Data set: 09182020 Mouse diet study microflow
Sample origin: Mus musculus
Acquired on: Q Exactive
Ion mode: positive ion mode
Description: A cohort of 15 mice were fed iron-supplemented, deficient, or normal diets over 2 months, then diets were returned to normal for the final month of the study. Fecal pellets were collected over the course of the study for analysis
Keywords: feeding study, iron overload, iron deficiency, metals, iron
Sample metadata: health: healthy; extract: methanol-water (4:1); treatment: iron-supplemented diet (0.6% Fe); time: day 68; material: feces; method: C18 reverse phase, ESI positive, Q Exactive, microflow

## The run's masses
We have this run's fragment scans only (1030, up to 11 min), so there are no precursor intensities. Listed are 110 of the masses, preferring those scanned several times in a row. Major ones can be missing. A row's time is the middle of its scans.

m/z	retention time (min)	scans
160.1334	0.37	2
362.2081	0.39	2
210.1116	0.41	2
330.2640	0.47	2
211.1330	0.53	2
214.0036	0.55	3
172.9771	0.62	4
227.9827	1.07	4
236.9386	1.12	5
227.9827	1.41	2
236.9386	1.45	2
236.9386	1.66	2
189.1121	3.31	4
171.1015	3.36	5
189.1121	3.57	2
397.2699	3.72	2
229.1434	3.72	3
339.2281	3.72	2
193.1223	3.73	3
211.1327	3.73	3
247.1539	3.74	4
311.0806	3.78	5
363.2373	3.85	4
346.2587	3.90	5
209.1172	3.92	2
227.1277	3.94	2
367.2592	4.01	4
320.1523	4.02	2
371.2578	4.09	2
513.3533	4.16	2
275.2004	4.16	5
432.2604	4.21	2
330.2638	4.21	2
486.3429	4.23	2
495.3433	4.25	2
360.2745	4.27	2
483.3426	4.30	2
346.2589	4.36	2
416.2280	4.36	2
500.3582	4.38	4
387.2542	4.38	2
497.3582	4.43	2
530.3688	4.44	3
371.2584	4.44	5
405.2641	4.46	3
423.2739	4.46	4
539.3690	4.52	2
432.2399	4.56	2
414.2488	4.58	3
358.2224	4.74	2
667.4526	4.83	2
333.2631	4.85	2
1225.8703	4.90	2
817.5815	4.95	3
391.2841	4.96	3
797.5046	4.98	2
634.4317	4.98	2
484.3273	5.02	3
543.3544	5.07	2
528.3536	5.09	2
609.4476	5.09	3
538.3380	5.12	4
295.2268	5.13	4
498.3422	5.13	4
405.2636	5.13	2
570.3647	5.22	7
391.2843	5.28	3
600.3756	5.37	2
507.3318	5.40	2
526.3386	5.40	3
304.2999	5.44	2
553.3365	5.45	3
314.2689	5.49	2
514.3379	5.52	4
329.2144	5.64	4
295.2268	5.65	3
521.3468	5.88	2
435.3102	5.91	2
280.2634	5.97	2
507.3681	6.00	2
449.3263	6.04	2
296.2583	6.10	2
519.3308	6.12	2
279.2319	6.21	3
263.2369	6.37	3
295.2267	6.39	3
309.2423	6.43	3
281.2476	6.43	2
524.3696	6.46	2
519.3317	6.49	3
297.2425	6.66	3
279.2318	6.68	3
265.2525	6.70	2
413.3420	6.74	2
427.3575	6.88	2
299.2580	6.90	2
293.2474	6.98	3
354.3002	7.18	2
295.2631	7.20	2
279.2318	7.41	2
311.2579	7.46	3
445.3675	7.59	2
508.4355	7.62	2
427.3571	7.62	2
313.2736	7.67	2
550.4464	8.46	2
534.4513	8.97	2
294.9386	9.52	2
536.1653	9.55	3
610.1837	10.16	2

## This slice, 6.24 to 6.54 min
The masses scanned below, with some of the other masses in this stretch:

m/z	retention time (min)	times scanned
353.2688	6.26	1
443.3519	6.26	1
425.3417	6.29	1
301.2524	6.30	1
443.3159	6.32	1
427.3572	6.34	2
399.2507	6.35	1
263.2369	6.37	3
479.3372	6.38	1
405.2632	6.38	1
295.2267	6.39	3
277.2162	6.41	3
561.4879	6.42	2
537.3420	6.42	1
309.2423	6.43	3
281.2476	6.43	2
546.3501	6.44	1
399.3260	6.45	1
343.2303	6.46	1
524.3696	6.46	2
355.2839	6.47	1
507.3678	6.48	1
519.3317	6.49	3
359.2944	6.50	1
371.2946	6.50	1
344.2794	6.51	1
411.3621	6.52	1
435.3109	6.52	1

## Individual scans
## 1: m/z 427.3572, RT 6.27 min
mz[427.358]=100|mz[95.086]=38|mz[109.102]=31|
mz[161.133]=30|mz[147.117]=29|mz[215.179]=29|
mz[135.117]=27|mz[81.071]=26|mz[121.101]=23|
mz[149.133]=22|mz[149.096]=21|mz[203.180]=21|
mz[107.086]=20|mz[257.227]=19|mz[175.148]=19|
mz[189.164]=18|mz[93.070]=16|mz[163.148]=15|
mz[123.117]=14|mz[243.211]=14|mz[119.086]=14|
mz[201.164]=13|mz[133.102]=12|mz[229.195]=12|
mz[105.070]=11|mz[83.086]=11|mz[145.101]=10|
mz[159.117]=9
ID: Composition C29H47O2+; not identified further.
Peak assignments: 81.071: C6H9+; 83.086: C6H11+; 93.070: C7H9+; 95.086: C7H11+; 105.070: C8H9+; 107.086: C8H11+; 109.102: C8H13+; 119.086: C9H11+; 123.117: C9H15+; 145.101: C11H13+; 149.096: C10H13O+; 149.133: C11H17+; 159.117: C12H15+; 161.133: C12H17+; 163.148: C12H19+; 175.148: C13H19+; 189.164: C14H21+; 201.164: C15H21+; 203.180: C15H23+; 215.179: C16H23+; 229.195: C17H25+; 243.211: C18H27+; 257.227: C19H29+; 427.358: C29H47O2+ (precursor)

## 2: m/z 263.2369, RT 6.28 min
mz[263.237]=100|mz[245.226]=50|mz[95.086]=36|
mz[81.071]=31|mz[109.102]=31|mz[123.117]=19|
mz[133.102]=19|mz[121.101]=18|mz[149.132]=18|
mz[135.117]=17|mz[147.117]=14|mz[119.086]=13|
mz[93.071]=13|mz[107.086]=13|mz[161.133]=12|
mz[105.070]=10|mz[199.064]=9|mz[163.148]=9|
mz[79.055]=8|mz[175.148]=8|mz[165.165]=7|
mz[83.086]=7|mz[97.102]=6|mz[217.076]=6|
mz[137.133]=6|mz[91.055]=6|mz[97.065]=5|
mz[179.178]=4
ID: Composition C18H31O+; not identified further. Likely class: Fatty Acyls.
Peak assignments: 79.055: C6H7+; 81.071: C6H9+; 83.086: C6H11+; 91.055: C7H7+; 93.071: C7H9+; 95.086: C7H11+; 97.065: C6H9O+; 97.102: C7H13+; 105.070: C8H9+; 107.086: C8H11+; 109.102: C8H13+; 119.086: C9H11+; 123.117: C9H15+; 137.133: C10H17+; 149.132: C11H17+; 161.133: C12H17+; 163.148: C12H19+; 165.165: C12H21+; 175.148: C13H19+; 263.237: C18H31O+ (precursor)

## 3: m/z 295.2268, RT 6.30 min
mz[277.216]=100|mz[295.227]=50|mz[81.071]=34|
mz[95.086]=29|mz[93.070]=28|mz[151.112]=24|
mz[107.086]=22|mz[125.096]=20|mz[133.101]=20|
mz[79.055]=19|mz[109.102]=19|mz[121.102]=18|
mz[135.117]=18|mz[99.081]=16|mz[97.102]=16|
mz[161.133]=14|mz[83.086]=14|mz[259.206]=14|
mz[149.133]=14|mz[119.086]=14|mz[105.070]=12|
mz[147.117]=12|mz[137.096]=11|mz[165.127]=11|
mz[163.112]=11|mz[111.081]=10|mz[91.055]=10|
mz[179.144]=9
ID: Composition C18H31O3+; not identified further.
Peak assignments: 79.055: C6H7+; 81.071: C6H9+; 83.086: C6H11+; 91.055: C7H7+; 93.070: C7H9+; 95.086: C7H11+; 97.102: C7H13+; 99.081: C6H11O+; 105.070: C8H9+; 107.086: C8H11+; 109.102: C8H13+; 111.081: C7H11O+; 119.086: C9H11+; 125.096: C8H13O+; 137.096: C9H13O+; 149.133: C11H17+; 151.112: C10H15O+; 161.133: C12H17+; 163.112: C11H15O+; 165.127: C11H17O+; 179.144: C12H19O+; 259.206: C18H27O+; 277.216: C18H29O2+; 295.227: C18H31O3+ (precursor)

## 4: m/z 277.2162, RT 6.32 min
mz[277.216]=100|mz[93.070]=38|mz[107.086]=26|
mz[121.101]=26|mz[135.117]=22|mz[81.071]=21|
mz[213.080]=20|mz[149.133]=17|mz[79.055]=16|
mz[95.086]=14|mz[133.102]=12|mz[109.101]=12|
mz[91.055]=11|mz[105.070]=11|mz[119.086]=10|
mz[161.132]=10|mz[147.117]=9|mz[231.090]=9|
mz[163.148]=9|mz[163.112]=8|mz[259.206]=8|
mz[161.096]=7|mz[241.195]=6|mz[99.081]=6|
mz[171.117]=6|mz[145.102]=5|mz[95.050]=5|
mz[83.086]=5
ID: Composition C18H29O2+; not identified further.
Peak assignments: 79.055: C6H7+; 81.071: C6H9+; 83.086: C6H11+; 91.055: C7H7+; 93.070: C7H9+; 95.050: C6H7O+; 95.086: C7H11+; 99.081: C6H11O+; 105.070: C8H9+; 107.086: C8H11+; 109.101: C8H13+; 119.086: C9H11+; 145.102: C11H13+; 149.133: C11H17+; 161.096: C11H13O+; 161.132: C12H17+; 163.112: C11H15O+; 163.148: C12H19+; 241.195: C18H25+; 259.206: C18H27O+; 277.216: C18H29O2+ (precursor)

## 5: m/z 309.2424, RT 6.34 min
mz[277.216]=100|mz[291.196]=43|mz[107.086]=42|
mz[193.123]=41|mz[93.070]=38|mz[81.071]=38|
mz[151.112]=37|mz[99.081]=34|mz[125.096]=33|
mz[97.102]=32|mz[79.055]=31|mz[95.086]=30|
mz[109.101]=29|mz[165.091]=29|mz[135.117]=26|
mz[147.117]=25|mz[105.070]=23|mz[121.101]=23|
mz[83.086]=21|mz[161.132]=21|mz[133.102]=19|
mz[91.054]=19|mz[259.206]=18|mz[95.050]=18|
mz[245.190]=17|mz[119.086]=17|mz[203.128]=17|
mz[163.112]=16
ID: Composition C19H33O3+; not identified further.
Peak assignments: 79.055: C6H7+; 81.071: C6H9+; 83.086: C6H11+; 91.054: C7H7+; 93.070: C7H9+; 95.050: C6H7O+; 95.086: C7H11+; 97.102: C7H13+; 99.081: C6H11O+; 105.070: C8H9+; 107.086: C8H11+; 109.101: C8H13+; 119.086: C9H11+; 125.096: C8H13O+; 151.112: C10H15O+; 161.132: C12H17+; 163.112: C11H15O+; 165.091: C10H13O2+; 193.123: C12H17O2+; 245.190: C17H25O+; 259.206: C18H27O+; 277.216: C18H29O2+

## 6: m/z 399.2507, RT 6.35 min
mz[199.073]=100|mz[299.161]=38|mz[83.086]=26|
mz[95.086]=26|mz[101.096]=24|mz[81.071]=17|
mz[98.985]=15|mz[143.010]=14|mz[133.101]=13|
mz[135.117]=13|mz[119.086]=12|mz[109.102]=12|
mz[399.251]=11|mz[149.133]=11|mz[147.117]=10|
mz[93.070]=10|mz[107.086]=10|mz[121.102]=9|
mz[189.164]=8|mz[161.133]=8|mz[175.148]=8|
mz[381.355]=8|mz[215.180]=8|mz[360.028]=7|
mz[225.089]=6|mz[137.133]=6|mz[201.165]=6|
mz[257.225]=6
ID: [M+H]+ of C18H39O7P; probably Tri(butoxyethyl)phosphate, CCCCOCCOP(=O)(OCCOCCCC)OCCOCCCC or a near isomer.
Peak assignments: 81.071: C6H9+; 83.086: C6H11+; 93.070: C7H9+; 95.086: C7H11+; 98.985: H4O4P+; 101.096: C6H13O+; 107.086: C8H11+; 109.102: C8H13+; 119.086: C9H11+; 137.133: C10H17+; 143.010: C2H8O5P+; 149.133: C11H17+; 161.133: C12H17+; 175.148: C13H19+; 189.164: C14H21+; 199.073: C6H16O5P+; 201.165: C15H21+; 215.180: C16H23+; 225.089: C8H18O5P+; 399.251: C18H40O7P+ (precursor)
Structure candidates for C18H39O7P [M+H]+, most likely first: Tri(butoxyethyl)phosphate, CCCCOCCOP(=O)(OCCOCCCC)OCCOCCCC (0.48); tris(6-hydroxyhexyl) phosphate, O=P(OCCCCCCO)(OCCCCCCO)OCCCCCCO (0.07); something else (0.45)

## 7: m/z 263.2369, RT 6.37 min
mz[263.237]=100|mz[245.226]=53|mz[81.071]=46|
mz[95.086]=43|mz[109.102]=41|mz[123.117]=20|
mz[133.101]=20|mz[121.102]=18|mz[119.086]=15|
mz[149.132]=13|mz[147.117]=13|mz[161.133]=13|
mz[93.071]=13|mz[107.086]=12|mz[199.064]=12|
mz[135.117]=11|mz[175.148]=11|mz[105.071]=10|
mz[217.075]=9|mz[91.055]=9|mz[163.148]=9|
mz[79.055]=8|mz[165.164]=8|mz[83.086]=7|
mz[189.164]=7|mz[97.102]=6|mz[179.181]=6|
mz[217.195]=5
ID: Composition C18H31O+; not identified further.
Peak assignments: 79.055: C6H7+; 81.071: C6H9+; 83.086: C6H11+; 91.055: C7H7+; 93.071: C7H9+; 95.086: C7H11+; 97.102: C7H13+; 105.071: C8H9+; 107.086: C8H11+; 109.102: C8H13+; 119.086: C9H11+; 123.117: C9H15+; 149.132: C11H17+; 161.133: C12H17+; 163.148: C12H19+; 165.164: C12H21+; 175.148: C13H19+; 179.181: C13H23+; 189.164: C14H21+; 217.195: C16H25+; 245.226: C18H29+; 263.237: C18H31O+ (precursor)

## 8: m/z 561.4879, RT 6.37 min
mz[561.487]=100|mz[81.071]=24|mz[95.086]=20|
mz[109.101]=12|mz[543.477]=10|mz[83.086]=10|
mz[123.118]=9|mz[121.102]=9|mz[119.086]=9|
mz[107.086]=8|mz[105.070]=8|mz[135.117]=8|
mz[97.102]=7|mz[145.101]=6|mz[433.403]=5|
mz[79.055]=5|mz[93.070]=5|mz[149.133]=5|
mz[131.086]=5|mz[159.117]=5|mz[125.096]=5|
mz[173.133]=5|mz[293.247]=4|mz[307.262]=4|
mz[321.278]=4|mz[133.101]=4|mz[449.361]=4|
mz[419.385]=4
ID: Composition C36H65O4+; not identified further. Likely class: Fatty Acyls.
Peak assignments: 79.055: C6H7+; 81.071: C6H9+; 83.086: C6H11+; 93.070: C7H9+; 95.086: C7H11+; 97.102: C7H13+; 105.070: C8H9+; 107.086: C8H11+; 109.101: C8H13+; 119.086: C9H11+; 123.118: C9H15+; 125.096: C8H13O+; 131.086: C10H11+; 145.101: C11H13+; 149.133: C11H17+; 159.117: C12H15+; 173.133: C13H17+; 561.487: C36H65O4+ (precursor)

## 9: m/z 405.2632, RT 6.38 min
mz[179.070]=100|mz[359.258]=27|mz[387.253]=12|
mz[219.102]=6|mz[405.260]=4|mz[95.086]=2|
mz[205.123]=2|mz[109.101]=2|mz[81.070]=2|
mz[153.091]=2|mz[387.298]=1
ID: C24H37O5+; most likely C24H36O5 as [M+H]+. No structure assigned. Likely class: Benzopyrans.
Peak assignments: 179.070: C10H11O3+; 219.102: C13H15O3+; 359.258: C23H35O3+; 405.260: C24H37O5+ (precursor)
Structure candidates for C24H36O5 [M+H]+, most likely first: Cc1c(C)c2c(c(C)c1O)C(=O)CC(C)(CCCC(C)CCCC(C)C(=O)O)O2 (in silico) (0.13); something else (0.87)

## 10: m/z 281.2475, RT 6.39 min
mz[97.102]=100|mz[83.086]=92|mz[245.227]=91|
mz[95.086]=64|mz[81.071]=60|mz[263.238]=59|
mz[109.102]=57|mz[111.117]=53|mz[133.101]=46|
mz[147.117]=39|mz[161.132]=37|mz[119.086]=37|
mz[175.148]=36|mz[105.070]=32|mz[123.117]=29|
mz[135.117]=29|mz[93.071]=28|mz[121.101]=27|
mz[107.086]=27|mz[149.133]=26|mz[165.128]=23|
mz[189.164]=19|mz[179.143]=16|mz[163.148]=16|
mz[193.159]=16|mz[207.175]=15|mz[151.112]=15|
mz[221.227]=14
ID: Composition C18H33O2+; not identified further.
Peak assignments: 81.071: C6H9+; 83.086: C6H11+; 93.071: C7H9+; 95.086: C7H11+; 97.102: C7H13+; 105.070: C8H9+; 107.086: C8H11+; 109.102: C8H13+; 111.117: C8H15+; 119.086: C9H11+; 123.117: C9H15+; 149.133: C11H17+; 151.112: C10H15O+; 163.148: C12H19+; 165.128: C11H17O+; 179.143: C12H19O+; 193.159: C13H21O+; 207.175: C14H23O+; 221.227: C16H29+; 245.227: C18H29+; 263.238: C18H31O+

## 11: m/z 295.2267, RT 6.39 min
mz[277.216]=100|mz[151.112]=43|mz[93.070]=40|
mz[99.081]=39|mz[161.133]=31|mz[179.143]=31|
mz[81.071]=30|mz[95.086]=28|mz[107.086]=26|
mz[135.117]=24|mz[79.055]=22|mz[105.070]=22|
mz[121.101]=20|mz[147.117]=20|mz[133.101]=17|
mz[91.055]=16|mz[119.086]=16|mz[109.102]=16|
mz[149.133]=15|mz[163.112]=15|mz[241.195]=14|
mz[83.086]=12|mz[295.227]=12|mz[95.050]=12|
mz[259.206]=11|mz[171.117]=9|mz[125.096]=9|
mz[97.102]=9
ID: Composition C18H31O3+; not identified further.
Peak assignments: 79.055: C6H7+; 81.071: C6H9+; 83.086: C6H11+; 91.055: C7H7+; 93.070: C7H9+; 95.050: C6H7O+; 95.086: C7H11+; 97.102: C7H13+; 99.081: C6H11O+; 105.070: C8H9+; 107.086: C8H11+; 109.102: C8H13+; 119.086: C9H11+; 125.096: C8H13O+; 149.133: C11H17+; 151.112: C10H15O+; 161.133: C12H17+; 163.112: C11H15O+; 179.143: C12H19O+; 241.195: C18H25+; 259.206: C18H27O+; 277.216: C18H29O2+; 295.227: C18H31O3+ (precursor)

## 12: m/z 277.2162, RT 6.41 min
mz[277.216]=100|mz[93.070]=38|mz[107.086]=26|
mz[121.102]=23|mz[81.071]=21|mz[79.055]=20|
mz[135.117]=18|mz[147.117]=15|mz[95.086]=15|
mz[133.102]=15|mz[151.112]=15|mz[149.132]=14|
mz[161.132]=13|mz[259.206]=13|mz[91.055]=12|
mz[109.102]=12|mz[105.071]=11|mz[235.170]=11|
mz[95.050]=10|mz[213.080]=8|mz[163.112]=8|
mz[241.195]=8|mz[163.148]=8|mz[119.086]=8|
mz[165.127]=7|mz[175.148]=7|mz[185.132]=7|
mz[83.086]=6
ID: Composition C18H29O2+; not identified further.
Peak assignments: 79.055: C6H7+; 81.071: C6H9+; 83.086: C6H11+; 91.055: C7H7+; 93.070: C7H9+; 95.050: C6H7O+; 95.086: C7H11+; 105.071: C8H9+; 107.086: C8H11+; 109.102: C8H13+; 119.086: C9H11+; 149.132: C11H17+; 151.112: C10H15O+; 161.132: C12H17+; 163.112: C11H15O+; 163.148: C12H19+; 165.127: C11H17O+; 175.148: C13H19+; 235.170: C15H23O2+; 259.206: C18H27O+; 277.216: C18H29O2+ (precursor)

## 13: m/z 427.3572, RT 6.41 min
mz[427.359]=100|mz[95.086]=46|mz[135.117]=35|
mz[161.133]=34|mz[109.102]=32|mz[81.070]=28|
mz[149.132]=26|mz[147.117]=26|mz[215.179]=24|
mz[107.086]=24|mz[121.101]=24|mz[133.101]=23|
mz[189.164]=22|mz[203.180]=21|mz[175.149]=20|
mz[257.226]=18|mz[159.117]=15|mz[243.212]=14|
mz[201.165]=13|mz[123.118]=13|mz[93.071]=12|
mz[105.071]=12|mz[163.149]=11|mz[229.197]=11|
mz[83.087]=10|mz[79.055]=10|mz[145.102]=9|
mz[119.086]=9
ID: Composition C29H47O2+; not identified further.
Peak assignments: 79.055: C6H7+; 81.070: C6H9+; 83.087: C6H11+; 93.071: C7H9+; 95.086: C7H11+; 105.071: C8H9+; 107.086: C8H11+; 109.102: C8H13+; 119.086: C9H11+; 123.118: C9H15+; 145.102: C11H13+; 149.132: C11H17+; 159.117: C12H15+; 161.133: C12H17+; 163.149: C12H19+; 175.149: C13H19+; 189.164: C14H21+; 201.165: C15H21+; 203.180: C15H23+; 215.179: C16H23+; 229.197: C17H25+; 243.212: C18H27+; 427.359: C29H47O2+ (precursor)

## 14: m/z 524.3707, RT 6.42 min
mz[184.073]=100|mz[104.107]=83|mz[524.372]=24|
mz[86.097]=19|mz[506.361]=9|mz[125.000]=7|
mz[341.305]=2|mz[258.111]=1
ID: Fragments are those of a lysophosphatidylcholine. Mass fits LPC 18:0, C26H54NO7P, as [M+H]+. The spectrum gives chain length, not branching or attachment site.
Peak assignments: 86.097: C5H12N+; 104.107: C5H14NO+; 125.000: C2H6O4P+; 184.073: C5H15NO4P+; 506.361: C26H53NO6P+; 524.372: C26H55NO7P+ (precursor)

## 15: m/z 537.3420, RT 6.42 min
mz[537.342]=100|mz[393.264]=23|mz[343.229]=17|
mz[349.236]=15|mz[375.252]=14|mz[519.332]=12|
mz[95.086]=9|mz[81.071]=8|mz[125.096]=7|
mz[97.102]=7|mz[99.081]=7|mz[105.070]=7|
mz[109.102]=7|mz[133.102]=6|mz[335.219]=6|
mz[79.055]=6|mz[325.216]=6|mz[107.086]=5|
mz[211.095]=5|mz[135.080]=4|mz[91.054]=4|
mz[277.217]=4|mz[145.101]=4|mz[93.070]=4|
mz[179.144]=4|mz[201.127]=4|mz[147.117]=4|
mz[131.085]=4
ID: Ion formula probably C30H49O8+. Another ion of the same compound would help confirm this.
Peak assignments: 79.055: C6H7+; 81.071: C6H9+; 91.054: C7H7+; 93.070: C7H9+; 95.086: C7H11+; 97.102: C7H13+; 99.081: C6H11O+; 105.070: C8H9+; 107.086: C8H11+; 109.102: C8H13+; 125.096: C8H13O+; 131.085: C10H11+; 135.080: C9H11O+; 145.101: C11H13+; 179.144: C12H19O+; 277.217: C18H29O2+; 343.229: C22H31O3+; 393.264: C23H37O5+; 537.342: C30H49O8+ (precursor)

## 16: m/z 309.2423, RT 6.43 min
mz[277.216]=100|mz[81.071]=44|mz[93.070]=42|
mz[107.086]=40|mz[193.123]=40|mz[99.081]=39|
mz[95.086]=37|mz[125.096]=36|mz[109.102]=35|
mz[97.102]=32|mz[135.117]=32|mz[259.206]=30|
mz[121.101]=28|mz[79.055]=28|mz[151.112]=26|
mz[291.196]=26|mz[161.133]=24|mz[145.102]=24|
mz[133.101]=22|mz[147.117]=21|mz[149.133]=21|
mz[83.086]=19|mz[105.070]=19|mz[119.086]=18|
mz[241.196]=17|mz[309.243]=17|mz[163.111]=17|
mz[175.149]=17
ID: Composition C19H33O3+; not identified further. Likely class: Fatty Acyls.
Peak assignments: 79.055: C6H7+; 81.071: C6H9+; 83.086: C6H11+; 93.070: C7H9+; 95.086: C7H11+; 97.102: C7H13+; 99.081: C6H11O+; 105.070: C8H9+; 107.086: C8H11+; 109.102: C8H13+; 119.086: C9H11+; 125.096: C8H13O+; 145.102: C11H13+; 149.133: C11H17+; 151.112: C10H15O+; 161.133: C12H17+; 175.149: C13H19+; 193.123: C12H17O2+; 241.196: C18H25+; 259.206: C18H27O+; 277.216: C18H29O2+; 309.243: C19H33O3+ (precursor)

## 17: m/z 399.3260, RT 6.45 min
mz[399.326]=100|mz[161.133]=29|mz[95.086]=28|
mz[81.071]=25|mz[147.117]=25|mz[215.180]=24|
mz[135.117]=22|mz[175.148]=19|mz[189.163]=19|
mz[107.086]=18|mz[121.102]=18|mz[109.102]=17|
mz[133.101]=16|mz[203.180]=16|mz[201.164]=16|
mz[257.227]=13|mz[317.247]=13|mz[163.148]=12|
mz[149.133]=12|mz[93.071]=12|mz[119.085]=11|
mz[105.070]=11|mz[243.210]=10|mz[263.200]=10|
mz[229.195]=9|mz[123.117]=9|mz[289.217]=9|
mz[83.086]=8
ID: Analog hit: ChenoDeoxyCholic acid | CC(CCC(=O)O)C1CCC2C3C(O)CC4CC(O)CCC4(C)C3CCC12C | [M+H-2H2O]+ | delta +42.0470 | +C3H6. That gives C27H43O2+.
Peak assignments: 81.071: C6H9+; 83.086: C6H11+; 93.071: C7H9+; 95.086: C7H11+; 105.070: C8H9+; 107.086: C8H11+; 109.102: C8H13+; 119.085: C9H11+; 123.117: C9H15+; 149.133: C11H17+; 161.133: C12H17+; 163.148: C12H19+; 175.148: C13H19+; 201.164: C15H21+; 203.180: C15H23+; 215.180: C16H23+; 257.227: C19H29+; 289.217: C19H29O2+; 399.326: C27H43O2+ (precursor)

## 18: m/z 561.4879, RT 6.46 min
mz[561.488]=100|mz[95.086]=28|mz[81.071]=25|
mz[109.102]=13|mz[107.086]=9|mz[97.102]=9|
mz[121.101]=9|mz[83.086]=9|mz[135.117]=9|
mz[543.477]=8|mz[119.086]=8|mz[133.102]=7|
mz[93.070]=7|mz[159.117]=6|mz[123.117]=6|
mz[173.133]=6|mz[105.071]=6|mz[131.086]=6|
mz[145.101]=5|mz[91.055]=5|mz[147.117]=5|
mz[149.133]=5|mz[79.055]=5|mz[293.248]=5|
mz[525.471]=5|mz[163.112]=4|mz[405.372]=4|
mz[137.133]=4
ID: Composition C36H65O4+; not identified further.
Peak assignments: 79.055: C6H7+; 81.071: C6H9+; 83.086: C6H11+; 91.055: C7H7+; 93.070: C7H9+; 95.086: C7H11+; 97.102: C7H13+; 105.071: C8H9+; 107.086: C8H11+; 109.102: C8H13+; 119.086: C9H11+; 123.117: C9H15+; 131.086: C10H11+; 137.133: C10H17+; 145.101: C11H13+; 149.133: C11H17+; 159.117: C12H15+; 163.112: C11H15O+; 173.133: C13H17+; 293.248: C19H33O2+; 561.488: C36H65O4+ (precursor)

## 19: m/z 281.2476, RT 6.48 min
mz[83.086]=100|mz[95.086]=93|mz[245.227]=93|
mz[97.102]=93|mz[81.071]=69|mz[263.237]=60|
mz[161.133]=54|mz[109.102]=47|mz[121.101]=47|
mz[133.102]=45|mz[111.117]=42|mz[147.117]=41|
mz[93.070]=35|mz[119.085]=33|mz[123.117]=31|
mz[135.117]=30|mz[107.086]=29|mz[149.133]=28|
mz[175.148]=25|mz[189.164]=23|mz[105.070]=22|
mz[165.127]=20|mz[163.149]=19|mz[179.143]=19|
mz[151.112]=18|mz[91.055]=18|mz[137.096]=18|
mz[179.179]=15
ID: Composition C18H33O2+; not identified further.
Peak assignments: 81.071: C6H9+; 83.086: C6H11+; 91.055: C7H7+; 93.070: C7H9+; 95.086: C7H11+; 97.102: C7H13+; 105.070: C8H9+; 107.086: C8H11+; 109.102: C8H13+; 111.117: C8H15+; 119.085: C9H11+; 123.117: C9H15+; 137.096: C9H13O+; 149.133: C11H17+; 151.112: C10H15O+; 163.149: C12H19+; 165.127: C11H17O+; 179.143: C12H19O+; 179.179: C13H23+; 245.227: C18H29+; 263.237: C18H31O+

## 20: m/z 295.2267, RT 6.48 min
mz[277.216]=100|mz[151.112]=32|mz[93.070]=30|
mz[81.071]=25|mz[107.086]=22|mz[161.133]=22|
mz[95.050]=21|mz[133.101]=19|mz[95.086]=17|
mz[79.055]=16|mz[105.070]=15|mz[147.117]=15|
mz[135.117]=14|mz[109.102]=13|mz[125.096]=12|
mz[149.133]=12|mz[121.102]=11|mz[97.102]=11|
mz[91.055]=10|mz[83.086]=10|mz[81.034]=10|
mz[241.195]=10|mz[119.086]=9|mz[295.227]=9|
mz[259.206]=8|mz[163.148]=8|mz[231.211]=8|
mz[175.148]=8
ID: C18H31O3+; most likely C18H30O3 as [M+H]+. No structure assigned. Likely class: Fatty Acyls.
Peak assignments: 79.055: C6H7+; 81.034: C5H5O+; 81.071: C6H9+; 83.086: C6H11+; 91.055: C7H7+; 93.070: C7H9+; 95.050: C6H7O+; 95.086: C7H11+; 97.102: C7H13+; 105.070: C8H9+; 107.086: C8H11+; 109.102: C8H13+; 119.086: C9H11+; 125.096: C8H13O+; 149.133: C11H17+; 151.112: C10H15O+; 161.133: C12H17+; 163.148: C12H19+; 175.148: C13H19+; 231.211: C17H27+; 241.195: C18H25+; 259.206: C18H27O+; 277.216: C18H29O2+; 295.227: C18H31O3+ (precursor)

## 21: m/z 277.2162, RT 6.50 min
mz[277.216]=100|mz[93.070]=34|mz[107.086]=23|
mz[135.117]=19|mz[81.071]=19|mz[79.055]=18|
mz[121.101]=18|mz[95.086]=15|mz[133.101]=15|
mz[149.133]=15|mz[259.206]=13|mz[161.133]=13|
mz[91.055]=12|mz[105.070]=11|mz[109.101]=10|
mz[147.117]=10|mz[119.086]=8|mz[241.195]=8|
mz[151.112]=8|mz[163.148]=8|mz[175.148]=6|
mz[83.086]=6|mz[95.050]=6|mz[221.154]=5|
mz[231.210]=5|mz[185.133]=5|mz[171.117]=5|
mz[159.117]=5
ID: Composition C18H29O2+; not identified further.
Peak assignments: 79.055: C6H7+; 81.071: C6H9+; 83.086: C6H11+; 91.055: C7H7+; 93.070: C7H9+; 95.050: C6H7O+; 95.086: C7H11+; 105.070: C8H9+; 107.086: C8H11+; 109.101: C8H13+; 119.086: C9H11+; 149.133: C11H17+; 151.112: C10H15O+; 159.117: C12H15+; 161.133: C12H17+; 163.148: C12H19+; 175.148: C13H19+; 221.154: C14H21O2+; 241.195: C18H25+; 259.206: C18H27O+; 277.216: C18H29O2+ (precursor)

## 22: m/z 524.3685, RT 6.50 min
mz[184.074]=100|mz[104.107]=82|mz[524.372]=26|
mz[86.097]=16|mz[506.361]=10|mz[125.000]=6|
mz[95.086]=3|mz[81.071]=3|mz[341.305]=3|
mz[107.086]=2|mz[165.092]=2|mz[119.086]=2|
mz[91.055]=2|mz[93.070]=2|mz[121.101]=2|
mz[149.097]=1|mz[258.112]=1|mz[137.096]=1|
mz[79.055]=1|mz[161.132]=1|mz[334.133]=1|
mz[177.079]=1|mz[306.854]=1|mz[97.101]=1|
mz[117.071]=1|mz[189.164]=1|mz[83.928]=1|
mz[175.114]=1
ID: Lipid: LPC 18:0 (C26H54NO7P, [M+H]+).
Peak assignments: 86.097: C5H12N+; 104.107: C5H14NO+; 125.000: C2H6O4P+; 184.074: C5H15NO4P+; 506.361: C26H53NO6P+; 524.372: C26H55NO7P+ (precursor)

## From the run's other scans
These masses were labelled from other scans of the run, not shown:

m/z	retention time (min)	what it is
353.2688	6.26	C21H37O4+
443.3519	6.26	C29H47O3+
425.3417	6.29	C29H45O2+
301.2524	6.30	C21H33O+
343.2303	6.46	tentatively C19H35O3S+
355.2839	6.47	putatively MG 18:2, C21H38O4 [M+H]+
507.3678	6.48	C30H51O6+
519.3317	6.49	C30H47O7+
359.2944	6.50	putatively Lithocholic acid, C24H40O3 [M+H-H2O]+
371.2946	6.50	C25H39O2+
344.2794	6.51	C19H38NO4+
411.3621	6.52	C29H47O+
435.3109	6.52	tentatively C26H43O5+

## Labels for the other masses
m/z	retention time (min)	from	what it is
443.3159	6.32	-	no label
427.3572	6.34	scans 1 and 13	C29H47O2+
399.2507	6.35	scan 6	likely Tri(butoxyethyl)phosphate or an isomer, C18H39O7P [M+H]+, usually a lab contaminant
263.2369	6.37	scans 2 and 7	C18H31O+
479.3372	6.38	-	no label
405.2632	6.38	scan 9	probably C24H36O5 [M+H]+
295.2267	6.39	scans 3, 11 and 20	probably C18H30O3 [M+H]+
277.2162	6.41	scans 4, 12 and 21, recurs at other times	C18H29O2+ (perhaps background, or a peak's tail)
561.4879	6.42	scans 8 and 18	C36H65O4+
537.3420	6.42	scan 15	tentatively C30H49O8+
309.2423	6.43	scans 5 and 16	C19H33O3+
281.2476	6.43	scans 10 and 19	C18H33O2+
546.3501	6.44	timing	probably [M+Na]+ of the molecule that gives 524.3696 (LPC 18:0)
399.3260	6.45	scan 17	C27H43O2+
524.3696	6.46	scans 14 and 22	LPC 18:0, C26H54NO7P [M+H]+

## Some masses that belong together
- At 6.46 min, 2 masses probably come from one molecule, LPC 18:0 (C26H54NO7P): 524.3696 [M+H]+ and 546.3501 [M+Na]+.